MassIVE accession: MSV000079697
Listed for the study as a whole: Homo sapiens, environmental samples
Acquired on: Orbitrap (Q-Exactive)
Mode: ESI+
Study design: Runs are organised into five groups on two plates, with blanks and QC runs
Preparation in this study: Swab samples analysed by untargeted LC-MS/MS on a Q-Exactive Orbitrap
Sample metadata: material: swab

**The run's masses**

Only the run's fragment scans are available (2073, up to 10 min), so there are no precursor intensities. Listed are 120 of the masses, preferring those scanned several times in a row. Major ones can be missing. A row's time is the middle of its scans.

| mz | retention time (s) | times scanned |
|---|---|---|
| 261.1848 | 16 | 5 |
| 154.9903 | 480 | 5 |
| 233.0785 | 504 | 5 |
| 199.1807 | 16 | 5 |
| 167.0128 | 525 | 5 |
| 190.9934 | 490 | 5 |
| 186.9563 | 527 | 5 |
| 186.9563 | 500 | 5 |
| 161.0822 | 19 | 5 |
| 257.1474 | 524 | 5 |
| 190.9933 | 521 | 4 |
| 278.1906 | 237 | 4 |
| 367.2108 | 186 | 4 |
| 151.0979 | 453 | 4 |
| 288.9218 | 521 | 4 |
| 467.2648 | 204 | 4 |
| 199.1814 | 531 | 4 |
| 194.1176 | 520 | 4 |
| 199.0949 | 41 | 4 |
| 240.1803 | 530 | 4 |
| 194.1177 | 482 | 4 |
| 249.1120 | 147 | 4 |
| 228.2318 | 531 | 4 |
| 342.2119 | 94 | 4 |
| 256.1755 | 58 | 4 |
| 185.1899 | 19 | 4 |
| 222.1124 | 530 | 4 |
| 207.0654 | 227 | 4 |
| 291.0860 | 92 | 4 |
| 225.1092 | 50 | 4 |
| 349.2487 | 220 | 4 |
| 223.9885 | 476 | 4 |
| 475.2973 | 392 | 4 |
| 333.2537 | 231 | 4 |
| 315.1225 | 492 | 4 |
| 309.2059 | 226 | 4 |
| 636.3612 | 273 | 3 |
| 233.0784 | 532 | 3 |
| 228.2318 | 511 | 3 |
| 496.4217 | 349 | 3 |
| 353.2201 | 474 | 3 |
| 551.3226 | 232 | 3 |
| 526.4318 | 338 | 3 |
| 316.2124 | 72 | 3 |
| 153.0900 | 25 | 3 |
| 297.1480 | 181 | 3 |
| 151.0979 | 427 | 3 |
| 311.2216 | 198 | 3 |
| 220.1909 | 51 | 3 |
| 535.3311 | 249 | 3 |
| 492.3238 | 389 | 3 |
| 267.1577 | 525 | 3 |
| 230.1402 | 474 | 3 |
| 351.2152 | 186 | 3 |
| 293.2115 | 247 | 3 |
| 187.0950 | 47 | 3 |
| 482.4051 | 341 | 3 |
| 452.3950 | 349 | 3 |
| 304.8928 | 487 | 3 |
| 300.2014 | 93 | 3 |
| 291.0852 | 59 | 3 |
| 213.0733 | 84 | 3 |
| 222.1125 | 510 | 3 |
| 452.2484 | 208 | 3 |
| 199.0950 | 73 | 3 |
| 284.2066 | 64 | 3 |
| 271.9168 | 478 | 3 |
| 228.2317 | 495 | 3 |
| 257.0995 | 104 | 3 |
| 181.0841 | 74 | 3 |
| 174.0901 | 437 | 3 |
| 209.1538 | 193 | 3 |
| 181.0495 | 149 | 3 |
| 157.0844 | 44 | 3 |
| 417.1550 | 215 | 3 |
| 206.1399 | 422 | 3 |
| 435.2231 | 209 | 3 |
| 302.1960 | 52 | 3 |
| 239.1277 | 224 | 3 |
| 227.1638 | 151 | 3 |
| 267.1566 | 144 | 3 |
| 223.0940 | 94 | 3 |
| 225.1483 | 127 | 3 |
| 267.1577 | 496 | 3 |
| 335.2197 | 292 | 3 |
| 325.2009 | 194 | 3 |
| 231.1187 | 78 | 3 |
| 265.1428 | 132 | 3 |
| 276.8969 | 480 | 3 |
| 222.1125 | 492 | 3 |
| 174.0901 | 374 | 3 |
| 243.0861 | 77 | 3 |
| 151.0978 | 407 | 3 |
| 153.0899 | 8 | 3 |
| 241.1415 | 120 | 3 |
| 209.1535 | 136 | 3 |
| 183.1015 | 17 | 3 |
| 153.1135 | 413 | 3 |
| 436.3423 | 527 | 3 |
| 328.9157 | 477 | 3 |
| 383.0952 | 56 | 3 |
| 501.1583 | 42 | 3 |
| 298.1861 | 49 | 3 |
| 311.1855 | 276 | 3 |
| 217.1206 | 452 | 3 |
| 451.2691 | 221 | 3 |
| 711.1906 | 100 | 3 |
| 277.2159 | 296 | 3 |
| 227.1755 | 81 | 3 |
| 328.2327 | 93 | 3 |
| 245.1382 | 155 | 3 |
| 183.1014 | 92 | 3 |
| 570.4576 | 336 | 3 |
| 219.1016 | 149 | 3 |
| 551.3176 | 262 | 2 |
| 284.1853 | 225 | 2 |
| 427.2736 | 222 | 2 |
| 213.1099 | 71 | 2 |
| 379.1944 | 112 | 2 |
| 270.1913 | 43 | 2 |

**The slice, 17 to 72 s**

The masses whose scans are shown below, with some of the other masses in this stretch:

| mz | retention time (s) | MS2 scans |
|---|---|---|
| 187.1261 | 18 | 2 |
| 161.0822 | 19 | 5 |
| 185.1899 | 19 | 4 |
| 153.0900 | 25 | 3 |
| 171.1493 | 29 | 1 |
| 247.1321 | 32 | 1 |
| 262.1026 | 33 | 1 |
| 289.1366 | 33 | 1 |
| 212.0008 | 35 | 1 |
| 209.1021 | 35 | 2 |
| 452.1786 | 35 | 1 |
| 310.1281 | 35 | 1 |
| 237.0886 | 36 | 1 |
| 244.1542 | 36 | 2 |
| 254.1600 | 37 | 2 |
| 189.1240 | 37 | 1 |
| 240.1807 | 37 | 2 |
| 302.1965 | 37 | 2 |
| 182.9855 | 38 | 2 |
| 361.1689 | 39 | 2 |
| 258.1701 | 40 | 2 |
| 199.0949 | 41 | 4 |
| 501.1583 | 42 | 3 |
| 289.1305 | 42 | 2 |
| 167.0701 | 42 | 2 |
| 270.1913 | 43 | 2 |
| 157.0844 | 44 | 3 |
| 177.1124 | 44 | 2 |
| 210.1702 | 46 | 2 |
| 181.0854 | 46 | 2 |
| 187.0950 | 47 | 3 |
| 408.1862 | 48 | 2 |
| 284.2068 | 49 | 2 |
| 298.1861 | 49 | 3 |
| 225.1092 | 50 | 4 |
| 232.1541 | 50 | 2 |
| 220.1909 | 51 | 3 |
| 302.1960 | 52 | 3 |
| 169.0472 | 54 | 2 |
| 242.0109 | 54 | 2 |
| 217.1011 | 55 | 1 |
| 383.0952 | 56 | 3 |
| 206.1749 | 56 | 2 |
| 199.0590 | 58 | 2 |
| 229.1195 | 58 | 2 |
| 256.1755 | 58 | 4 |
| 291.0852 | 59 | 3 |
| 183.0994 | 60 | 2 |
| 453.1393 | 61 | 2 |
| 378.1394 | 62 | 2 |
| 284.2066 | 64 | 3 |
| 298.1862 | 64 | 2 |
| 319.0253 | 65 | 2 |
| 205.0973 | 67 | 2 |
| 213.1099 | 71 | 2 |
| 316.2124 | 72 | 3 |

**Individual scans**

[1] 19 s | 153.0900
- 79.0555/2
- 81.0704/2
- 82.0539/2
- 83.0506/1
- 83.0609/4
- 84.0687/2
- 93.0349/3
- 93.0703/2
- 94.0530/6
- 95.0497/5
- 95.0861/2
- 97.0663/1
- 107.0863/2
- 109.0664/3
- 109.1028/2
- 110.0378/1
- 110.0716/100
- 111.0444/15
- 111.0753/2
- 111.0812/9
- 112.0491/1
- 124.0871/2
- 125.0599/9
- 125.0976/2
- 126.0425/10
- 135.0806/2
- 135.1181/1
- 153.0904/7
C9H13O2+; most likely C9H12O2 as [M+H]+. No structure assigned.

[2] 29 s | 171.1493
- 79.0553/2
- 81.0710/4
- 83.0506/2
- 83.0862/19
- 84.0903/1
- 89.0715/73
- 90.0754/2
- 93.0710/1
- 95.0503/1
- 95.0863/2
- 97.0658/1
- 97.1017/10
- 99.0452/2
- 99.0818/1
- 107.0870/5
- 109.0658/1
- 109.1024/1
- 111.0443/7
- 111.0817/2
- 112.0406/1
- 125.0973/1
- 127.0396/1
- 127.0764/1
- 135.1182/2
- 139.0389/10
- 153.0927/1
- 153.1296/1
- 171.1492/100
C9H19N2O+; most likely C9H18N2O as [M+H]+. No structure assigned. Confidence 0.91.
Peaks:
  83.0862 C6H11+
  89.0715 C3H9N2O+
  97.1017 C7H13+
  171.1492 C9H19N2O+ (precursor)
Candidates for C9H18N2O [M+H]+, with the chance of each:
  3-Cyclohexyl-1,1-dimethylurea, CN(C)C(=O)NC1CCCCC1 (25%)
  1-Cyclohexyl-3-ethylurea, CCNC(=O)NC1CCCCC1 (5%)
  none of these (70%)

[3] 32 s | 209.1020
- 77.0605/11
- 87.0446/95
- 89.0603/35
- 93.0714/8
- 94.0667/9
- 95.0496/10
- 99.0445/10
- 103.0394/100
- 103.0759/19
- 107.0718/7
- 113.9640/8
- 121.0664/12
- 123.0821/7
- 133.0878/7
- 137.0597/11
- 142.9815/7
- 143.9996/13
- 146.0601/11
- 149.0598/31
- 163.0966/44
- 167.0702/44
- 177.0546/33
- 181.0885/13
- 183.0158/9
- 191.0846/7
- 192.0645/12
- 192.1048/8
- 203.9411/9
Ion formula C8H17O6+; adduct and structure open. Confidence 0.97.
Peaks:
  77.0605 C3H9O2+
  87.0446 C4H7O2+
  89.0603 C4H9O2+
  95.0496 C6H7O+
  99.0445 C5H7O2+
  103.0394 C4H7O3+
  103.0759 C5H11O2+
  137.0597 C8H9O2+
  163.0966 C7H15O4+

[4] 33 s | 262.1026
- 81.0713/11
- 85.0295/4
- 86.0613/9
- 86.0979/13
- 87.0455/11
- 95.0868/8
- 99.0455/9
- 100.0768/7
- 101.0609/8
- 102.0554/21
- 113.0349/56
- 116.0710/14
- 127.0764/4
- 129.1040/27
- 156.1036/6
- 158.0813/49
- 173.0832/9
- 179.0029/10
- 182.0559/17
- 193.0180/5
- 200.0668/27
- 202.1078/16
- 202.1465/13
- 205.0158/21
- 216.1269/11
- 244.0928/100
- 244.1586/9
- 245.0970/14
C9H16N3O6+; most likely C9H15N3O6 as [M+H]+. No structure assigned. Confidence 0.75.
Peaks:
  102.0554 C4H8NO2+
  113.0349 C4H5N2O2+
  116.0710 C5H10NO2+
  127.0764 C7H11O2+
  158.0813 C7H12NO3+
  182.0559 C7H8N3O3+
  200.0668 C7H10N3O4+
  244.0928 C9H14N3O5+

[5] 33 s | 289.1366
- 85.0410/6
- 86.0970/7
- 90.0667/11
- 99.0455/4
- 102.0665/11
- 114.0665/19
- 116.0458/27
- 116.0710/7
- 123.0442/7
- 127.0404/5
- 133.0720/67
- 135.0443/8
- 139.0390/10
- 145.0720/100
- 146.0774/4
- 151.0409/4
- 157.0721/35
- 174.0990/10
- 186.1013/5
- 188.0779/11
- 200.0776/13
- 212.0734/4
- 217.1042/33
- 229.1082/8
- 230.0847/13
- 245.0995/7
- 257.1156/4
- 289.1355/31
Ion formula C8H17N8O4+; adduct and structure open. Confidence 0.98.
Peaks:
  102.0665 C3H8N3O+
  114.0665 C4H8N3O+
  116.0458 C3H6N3O2+
  145.0720 C4H9N4O2+
  157.0721 C5H9N4O2+
  174.0990 C5H12N5O2+
  188.0779 C5H10N5O3+
  200.0776 C6H10N5O3+
  217.1042 C6H13N6O3+
  245.0995 C7H13N6O4+
  289.1355 C8H17N8O4+ (precursor)

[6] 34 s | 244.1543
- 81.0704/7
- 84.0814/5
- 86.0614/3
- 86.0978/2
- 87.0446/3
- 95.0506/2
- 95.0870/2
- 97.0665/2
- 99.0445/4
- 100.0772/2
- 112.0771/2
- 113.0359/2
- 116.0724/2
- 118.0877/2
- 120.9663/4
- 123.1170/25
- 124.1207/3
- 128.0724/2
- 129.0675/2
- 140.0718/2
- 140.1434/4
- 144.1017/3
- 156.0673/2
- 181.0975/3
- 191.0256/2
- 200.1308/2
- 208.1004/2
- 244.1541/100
Ion formula C12H22NO4+; adduct and structure open. Confidence 0.94.
Peaks:
  81.0704 C6H9+
  84.0814 C5H10N+
  87.0446 C4H7O2+
  99.0445 C5H7O2+
  123.1170 C9H15+
  140.1434 C9H18N+
  144.1017 C7H14NO2+
  244.1541 C12H22NO4+ (precursor)

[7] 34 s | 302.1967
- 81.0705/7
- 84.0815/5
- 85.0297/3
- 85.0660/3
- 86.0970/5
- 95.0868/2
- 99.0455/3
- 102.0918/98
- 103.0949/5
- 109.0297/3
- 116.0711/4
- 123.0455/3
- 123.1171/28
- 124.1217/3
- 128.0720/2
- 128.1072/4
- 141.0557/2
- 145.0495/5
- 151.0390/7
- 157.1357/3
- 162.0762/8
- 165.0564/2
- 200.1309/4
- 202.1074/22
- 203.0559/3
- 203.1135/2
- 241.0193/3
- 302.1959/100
C15H28NO5+; most likely C15H27NO5 as [M+H]+. No structure assigned. Confidence 0.96.
Peaks:
  81.0705 C6H9+
  84.0815 C5H10N+
  86.0970 C5H12N+
  102.0918 C5H12NO+
  116.0711 C5H10NO2+
  123.1171 C9H15+
  145.0495 C6H9O4+
  151.0390 C8H7O3+
  162.0762 C6H12NO4+
  202.1074 C9H16NO4+
  302.1959 C15H28NO5+ (precursor)

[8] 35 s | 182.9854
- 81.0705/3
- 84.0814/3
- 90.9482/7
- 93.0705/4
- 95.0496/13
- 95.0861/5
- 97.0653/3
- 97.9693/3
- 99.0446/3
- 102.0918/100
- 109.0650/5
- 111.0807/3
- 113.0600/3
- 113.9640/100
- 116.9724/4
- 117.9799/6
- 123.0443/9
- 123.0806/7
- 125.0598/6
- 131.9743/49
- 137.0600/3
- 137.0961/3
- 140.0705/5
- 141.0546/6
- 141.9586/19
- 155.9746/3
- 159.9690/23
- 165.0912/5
Probably not a sample metabolite as such: iron adduct ion, FeC5H7N2O2+. Confidence 0.70.

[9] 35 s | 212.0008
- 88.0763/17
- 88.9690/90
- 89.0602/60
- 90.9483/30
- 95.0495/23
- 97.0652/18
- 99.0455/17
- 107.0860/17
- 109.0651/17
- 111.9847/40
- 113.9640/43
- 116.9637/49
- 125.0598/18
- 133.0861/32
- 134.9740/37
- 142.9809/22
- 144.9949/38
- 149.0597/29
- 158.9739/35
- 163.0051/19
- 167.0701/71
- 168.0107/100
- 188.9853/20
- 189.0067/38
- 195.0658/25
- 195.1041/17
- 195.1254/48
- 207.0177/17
Probably not a sample metabolite as such: iron adduct ion, FeC7H10NO3+. Confidence 0.93.

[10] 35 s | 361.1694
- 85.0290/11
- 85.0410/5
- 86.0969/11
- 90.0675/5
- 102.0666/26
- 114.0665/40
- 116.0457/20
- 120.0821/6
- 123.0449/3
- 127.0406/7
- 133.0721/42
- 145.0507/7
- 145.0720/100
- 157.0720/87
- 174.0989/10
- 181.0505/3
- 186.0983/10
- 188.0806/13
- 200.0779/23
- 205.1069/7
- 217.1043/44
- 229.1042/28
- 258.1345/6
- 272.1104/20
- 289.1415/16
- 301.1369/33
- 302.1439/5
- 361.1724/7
By mass alone: 86.0969 C5H12N+, 85.0290 C4H5O2+. Formula candidates: C18H25N4O2S+, score 0.17.

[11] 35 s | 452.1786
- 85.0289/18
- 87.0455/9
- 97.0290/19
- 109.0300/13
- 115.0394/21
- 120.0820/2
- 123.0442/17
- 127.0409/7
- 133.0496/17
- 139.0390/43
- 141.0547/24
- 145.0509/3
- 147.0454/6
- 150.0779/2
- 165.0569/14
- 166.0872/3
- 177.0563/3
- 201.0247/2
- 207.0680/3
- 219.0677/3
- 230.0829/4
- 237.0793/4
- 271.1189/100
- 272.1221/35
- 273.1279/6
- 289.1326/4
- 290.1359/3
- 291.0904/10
Tentatively COc1cc(OC2OC(COC3OCC(O)(CO)C3O)C(O)C(O)C2O)ccc1O or a related isomer (C18H26O12, [M+NH4]+). Confidence 0.51.
Peaks:
  85.0289 C4H5O2+
  97.0290 C5H5O2+
  115.0394 C5H7O3+
  123.0442 C7H7O2+
  133.0496 C5H9O4+
  139.0390 C7H7O3+
  141.0547 C7H9O3+
  165.0569 C12H7N+•
  271.1189 C13H19O6+

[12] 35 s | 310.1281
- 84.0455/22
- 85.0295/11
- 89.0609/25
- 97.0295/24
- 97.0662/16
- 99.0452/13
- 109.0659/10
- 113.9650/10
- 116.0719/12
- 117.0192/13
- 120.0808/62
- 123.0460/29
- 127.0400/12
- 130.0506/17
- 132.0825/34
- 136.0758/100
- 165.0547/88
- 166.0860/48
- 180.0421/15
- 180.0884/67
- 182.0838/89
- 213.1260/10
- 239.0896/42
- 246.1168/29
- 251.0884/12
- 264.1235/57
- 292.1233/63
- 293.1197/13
Neutral losses: CH2O2 to 264.1235. By mass alone: 130.0506 C5H8NO3+, 120.0808 C8H10N+, 117.0192 C4H5O4+. Often a marker: 120.0808 (phenylalanine immonium); isomers are possible.

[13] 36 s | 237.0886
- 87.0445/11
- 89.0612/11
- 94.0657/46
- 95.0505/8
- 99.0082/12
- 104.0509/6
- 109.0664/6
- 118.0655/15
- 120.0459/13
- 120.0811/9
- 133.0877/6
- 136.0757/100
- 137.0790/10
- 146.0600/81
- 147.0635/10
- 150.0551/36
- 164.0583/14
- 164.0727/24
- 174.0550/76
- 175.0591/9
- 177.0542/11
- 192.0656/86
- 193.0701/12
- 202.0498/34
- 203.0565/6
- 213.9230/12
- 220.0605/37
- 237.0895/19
Probably not a sample metabolite as such: calcium adduct ion, CaC7H19NO5+. Confidence 0.56.

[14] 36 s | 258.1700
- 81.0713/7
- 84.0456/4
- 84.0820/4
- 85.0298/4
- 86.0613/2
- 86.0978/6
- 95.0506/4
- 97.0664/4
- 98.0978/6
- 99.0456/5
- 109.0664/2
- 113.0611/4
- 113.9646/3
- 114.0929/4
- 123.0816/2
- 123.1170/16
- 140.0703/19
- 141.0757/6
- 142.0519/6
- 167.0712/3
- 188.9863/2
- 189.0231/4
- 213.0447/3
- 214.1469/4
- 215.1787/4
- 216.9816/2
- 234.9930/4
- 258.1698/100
Ion formula probably C13H24NO4+. This scan alone may not settle the call.

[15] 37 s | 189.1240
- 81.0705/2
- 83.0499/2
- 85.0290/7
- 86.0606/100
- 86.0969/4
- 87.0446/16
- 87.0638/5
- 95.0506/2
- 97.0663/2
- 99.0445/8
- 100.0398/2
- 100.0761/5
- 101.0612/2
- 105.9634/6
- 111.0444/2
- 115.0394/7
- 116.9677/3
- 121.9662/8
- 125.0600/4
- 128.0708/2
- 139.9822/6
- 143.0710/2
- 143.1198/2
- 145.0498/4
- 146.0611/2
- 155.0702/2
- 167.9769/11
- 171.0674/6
C8H17N2O3+; most likely C8H16N2O3 as [M+H]+. No structure assigned. Confidence 0.72.
Peaks:
  85.0290 C4H5O2+
  86.0606 C4H8NO+
  87.0446 C4H7O2+
  99.0445 C5H7O2+
  100.0761 C5H10NO+
  115.0394 C5H7O3+

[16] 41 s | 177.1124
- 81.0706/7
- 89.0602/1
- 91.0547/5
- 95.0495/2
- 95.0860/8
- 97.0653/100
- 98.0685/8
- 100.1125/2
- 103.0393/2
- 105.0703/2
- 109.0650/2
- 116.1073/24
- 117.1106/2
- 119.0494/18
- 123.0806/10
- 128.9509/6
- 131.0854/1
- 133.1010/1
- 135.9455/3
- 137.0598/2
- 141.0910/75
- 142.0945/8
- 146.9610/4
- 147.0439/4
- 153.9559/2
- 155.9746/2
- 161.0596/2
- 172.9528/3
C8H17O4+; most likely C8H16O4 as [M+H]+. No structure assigned. Confidence 0.97.
Peaks:
  81.0706 C6H9+
  91.0547 C7H7+
  95.0860 C7H11+
  97.0653 C6H9O+
  123.0806 C8H11O+
  141.0910 C8H13O2+
Candidates for C8H16O4 [M+H]+, with the chance of each:
  CC(O)C1(O)CCC(O)OC1C (in silico) (18%)
  2,3-Dihydropyrenophorolic acid, CC(O)CCC(O)CCC(=O)O (4%)
  none of these (78%)

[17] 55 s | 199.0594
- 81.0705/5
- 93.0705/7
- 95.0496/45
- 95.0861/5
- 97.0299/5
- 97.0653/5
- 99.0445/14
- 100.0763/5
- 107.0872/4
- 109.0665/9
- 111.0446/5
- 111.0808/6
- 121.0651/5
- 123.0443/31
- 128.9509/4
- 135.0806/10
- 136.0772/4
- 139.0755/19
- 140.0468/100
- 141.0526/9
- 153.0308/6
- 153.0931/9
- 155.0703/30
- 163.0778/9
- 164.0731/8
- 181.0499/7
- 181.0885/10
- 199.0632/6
[M+H]+ of C9H10O5. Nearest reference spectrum Syringic acid, O(C)c1cc(C(=O)O)cc(OC)c1O; the fit is partial, so an isomer is as likely. Belongs to Benzenoids > Benzene and substituted derivatives.
Peaks:
  95.0496 C6H7O+
  97.0653 C6H9O+
  121.0651 C8H9O+
  123.0443 C7H7O2+
  140.0468 C7H8O3+•
  155.0703 C8H11O3+
  181.0499 C9H9O4+

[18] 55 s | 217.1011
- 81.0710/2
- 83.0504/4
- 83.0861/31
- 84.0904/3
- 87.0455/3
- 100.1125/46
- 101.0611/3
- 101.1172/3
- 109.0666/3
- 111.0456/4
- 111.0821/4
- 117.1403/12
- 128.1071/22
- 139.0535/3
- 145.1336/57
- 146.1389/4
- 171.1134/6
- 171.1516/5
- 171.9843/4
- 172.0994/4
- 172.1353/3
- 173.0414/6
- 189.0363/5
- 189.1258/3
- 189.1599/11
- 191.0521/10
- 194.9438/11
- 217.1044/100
By mass alone: 100.1125 C6H14N+, 83.0861 C6H11+. Formula candidates: C9H17N2O2S+, score 0.20.

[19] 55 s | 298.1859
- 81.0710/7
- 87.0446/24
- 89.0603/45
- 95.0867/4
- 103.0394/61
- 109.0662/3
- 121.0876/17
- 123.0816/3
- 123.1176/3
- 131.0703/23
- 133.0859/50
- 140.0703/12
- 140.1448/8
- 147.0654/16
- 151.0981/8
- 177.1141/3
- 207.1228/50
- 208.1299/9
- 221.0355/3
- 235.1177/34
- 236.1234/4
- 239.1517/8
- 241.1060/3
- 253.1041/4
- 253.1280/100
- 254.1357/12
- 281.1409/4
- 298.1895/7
C12H28NO7+; most likely C12H24O7 as [M+NH4]+. No structure assigned. Confidence 0.96. Class: Carboxylic acids and derivatives.
Peaks:
  87.0446 C4H7O2+
  89.0603 C4H9O2+
  103.0394 C4H7O3+
  131.0703 C6H11O3+
  147.0654 C6H11O4+
  207.1228 C9H19O5+
  235.1177 C10H19O6+
  253.1280 C10H21O7+
  298.1895 C12H28NO7+ (precursor)
Candidates for C12H24O7 [M+NH4]+, with the chance of each:
  CCOC(=O)COCCOCCOCCOCCO (48%)
  none of these (52%)

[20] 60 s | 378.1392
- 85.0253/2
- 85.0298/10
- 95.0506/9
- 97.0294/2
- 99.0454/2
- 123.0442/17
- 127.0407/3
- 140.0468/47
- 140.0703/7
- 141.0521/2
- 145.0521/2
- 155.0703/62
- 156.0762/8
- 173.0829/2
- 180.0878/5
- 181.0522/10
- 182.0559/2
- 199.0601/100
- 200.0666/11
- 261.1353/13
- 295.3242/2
Glucosyringic acid, COc1cc(C(=O)O)cc(OC)c1OC1OC(CO)C(O)C(O)C1O or a close isomer (C15H20O10, [M+NH4]+). Confidence 0.94. Class: Tannins.
Peaks:
  123.0442 C7H7O2+
  140.0468 C7H8O3+•
  155.0703 C8H11O3+
  180.0878 C6H14NO5+
  199.0601 C9H11O5+
Candidates for C15H20O10 [M+NH4]+, with the chance of each:
  Glucosyringic acid, COc1cc(C(=O)O)cc(OC)c1OC1OC(CO)C(O)C(O)C1O (40%)
  Benzoic acid + 1O, 2MeO, O-Hex, COc1cc(C(=O)OC2OC(CO)C(O)C(O)C2O)cc(OC)c1O (12%)
  none of these (48%)

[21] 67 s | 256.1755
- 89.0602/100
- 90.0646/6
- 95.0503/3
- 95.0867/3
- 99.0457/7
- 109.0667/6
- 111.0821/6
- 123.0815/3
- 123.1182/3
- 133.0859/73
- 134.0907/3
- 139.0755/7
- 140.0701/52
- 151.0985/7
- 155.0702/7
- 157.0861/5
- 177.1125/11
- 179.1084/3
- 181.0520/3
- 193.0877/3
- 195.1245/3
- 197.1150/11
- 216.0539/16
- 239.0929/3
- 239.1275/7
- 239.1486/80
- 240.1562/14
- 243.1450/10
Ion formula C10H26NO6+; adduct and structure open. Confidence 1.00. Class: Organooxygen compounds.
Peaks:
  89.0602 C4H9O2+
  139.0755 C8H11O2+
  157.0861 C8H13O3+
  177.1125 C8H17O4+
  239.1486 C10H23O6+

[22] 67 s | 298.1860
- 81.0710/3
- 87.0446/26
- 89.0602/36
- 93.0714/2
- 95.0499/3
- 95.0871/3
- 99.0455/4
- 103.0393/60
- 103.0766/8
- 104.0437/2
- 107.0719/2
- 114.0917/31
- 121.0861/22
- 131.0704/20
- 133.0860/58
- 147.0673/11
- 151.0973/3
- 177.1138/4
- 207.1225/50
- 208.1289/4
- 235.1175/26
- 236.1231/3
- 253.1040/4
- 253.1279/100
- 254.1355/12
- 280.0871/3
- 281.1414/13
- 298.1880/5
Ion formula C12H28NO7+; adduct and structure open. Confidence 1.00. Class: Carboxylic acids and derivatives.
Peaks:
  87.0446 C4H7O2+
  89.0602 C4H9O2+
  103.0393 C4H7O3+
  121.0861 C5H13O3+
  131.0704 C6H11O3+
  207.1225 C9H19O5+
  235.1175 C10H19O6+
  253.1279 C10H21O7+
  298.1880 C12H28NO7+ (precursor)

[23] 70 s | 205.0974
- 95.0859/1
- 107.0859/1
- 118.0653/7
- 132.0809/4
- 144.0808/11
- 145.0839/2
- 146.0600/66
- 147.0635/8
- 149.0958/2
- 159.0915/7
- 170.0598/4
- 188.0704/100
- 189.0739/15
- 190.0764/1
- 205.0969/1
[M+H]+ of Tryptophan (C11H12N2O2); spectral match. NC(Cc1c[nH]c2ccccc12)C(=O)O The isomer O=C(O)CNCc1c[nH]c2ccccc12 fits about as well. (Organoheterocyclic compounds > Indoles and derivatives).
Peaks:
  118.0653 C8H8N+
  132.0809 C9H10N+
  144.0808 C10H10N+
  146.0600 C9H8NO+
  159.0915 C10H11N2+
  170.0598 C11H8NO+
  188.0704 C11H10NO2+
  205.0969 C11H13N2O2+ (precursor)

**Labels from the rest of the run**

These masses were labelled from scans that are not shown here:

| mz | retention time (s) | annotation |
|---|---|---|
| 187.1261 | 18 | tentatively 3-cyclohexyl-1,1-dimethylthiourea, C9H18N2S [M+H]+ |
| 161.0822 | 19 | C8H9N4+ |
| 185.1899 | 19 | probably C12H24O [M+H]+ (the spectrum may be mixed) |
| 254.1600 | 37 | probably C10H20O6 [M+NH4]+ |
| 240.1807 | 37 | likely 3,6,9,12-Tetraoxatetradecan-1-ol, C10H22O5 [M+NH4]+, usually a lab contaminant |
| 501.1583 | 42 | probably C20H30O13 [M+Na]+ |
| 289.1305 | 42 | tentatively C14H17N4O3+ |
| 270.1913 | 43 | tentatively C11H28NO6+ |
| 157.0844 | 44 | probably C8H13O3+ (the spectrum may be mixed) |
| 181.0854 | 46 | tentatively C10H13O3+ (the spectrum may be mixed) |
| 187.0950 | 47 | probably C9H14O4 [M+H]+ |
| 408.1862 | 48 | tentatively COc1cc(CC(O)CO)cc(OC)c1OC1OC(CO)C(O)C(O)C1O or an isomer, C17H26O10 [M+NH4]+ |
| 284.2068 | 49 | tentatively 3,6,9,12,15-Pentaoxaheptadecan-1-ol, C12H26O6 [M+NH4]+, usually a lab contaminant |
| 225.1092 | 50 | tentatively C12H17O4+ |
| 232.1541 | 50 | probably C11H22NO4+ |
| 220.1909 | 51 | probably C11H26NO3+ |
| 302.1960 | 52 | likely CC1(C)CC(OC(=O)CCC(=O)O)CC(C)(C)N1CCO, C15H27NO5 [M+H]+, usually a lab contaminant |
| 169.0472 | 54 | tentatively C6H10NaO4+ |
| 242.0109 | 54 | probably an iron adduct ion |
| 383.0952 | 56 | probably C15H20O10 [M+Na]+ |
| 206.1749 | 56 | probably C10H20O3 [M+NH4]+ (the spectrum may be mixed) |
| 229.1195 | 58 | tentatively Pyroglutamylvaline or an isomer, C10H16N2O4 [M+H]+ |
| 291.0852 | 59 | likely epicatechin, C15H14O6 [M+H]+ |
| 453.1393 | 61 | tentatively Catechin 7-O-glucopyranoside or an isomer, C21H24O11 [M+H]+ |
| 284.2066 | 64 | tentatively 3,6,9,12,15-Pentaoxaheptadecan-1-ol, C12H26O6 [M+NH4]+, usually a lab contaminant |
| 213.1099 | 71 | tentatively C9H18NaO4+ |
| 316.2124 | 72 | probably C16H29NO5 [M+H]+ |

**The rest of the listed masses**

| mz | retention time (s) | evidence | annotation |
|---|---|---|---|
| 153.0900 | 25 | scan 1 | probably C9H12O2 [M+H]+ |
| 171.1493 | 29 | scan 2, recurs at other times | probably C9H18N2O [M+H]+ (perhaps background, or a peak's tail) |
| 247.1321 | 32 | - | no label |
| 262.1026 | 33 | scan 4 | probably C9H15N3O6 [M+H]+ |
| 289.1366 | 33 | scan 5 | C8H17N8O4+ |
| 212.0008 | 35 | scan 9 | probably an iron adduct ion |
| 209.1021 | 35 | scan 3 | C8H17O6+ |
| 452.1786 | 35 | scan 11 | tentatively COc1cc(OC2OC(COC3OCC(O)(CO)C3O)C(O)C(O)C2O)ccc1O or an isomer, C18H26O12 [M+NH4]+ |
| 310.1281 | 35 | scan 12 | no label |
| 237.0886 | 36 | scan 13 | probably a calcium adduct ion |
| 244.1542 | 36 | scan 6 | C12H22NO4+ |
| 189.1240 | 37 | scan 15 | probably C8H16N2O3 [M+H]+ |
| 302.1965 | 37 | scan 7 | probably C15H27NO5 [M+H]+ |
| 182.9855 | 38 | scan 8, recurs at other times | probably an iron adduct ion (perhaps background, or a peak's tail) |
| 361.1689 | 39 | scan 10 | no label |
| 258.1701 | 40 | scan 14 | tentatively C13H24NO4+ |
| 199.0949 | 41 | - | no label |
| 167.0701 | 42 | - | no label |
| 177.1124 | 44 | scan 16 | probably C8H16O4 [M+H]+ |
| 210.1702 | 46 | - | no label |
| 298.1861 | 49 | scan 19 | probably C12H24O7 [M+NH4]+ |
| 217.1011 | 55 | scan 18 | no label |
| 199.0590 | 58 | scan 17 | tentatively Syringic acid or an isomer, C9H10O5 [M+H]+ |
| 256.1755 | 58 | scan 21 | C10H26NO6+ |
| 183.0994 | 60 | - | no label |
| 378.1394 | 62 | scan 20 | Glucosyringic acid or an isomer, C15H20O10 [M+NH4]+ |
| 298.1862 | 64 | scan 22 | C12H28NO7+ |
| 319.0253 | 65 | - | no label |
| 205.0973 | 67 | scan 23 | putatively Tryptophan or an isomer, C11H12N2O2 [M+H]+ |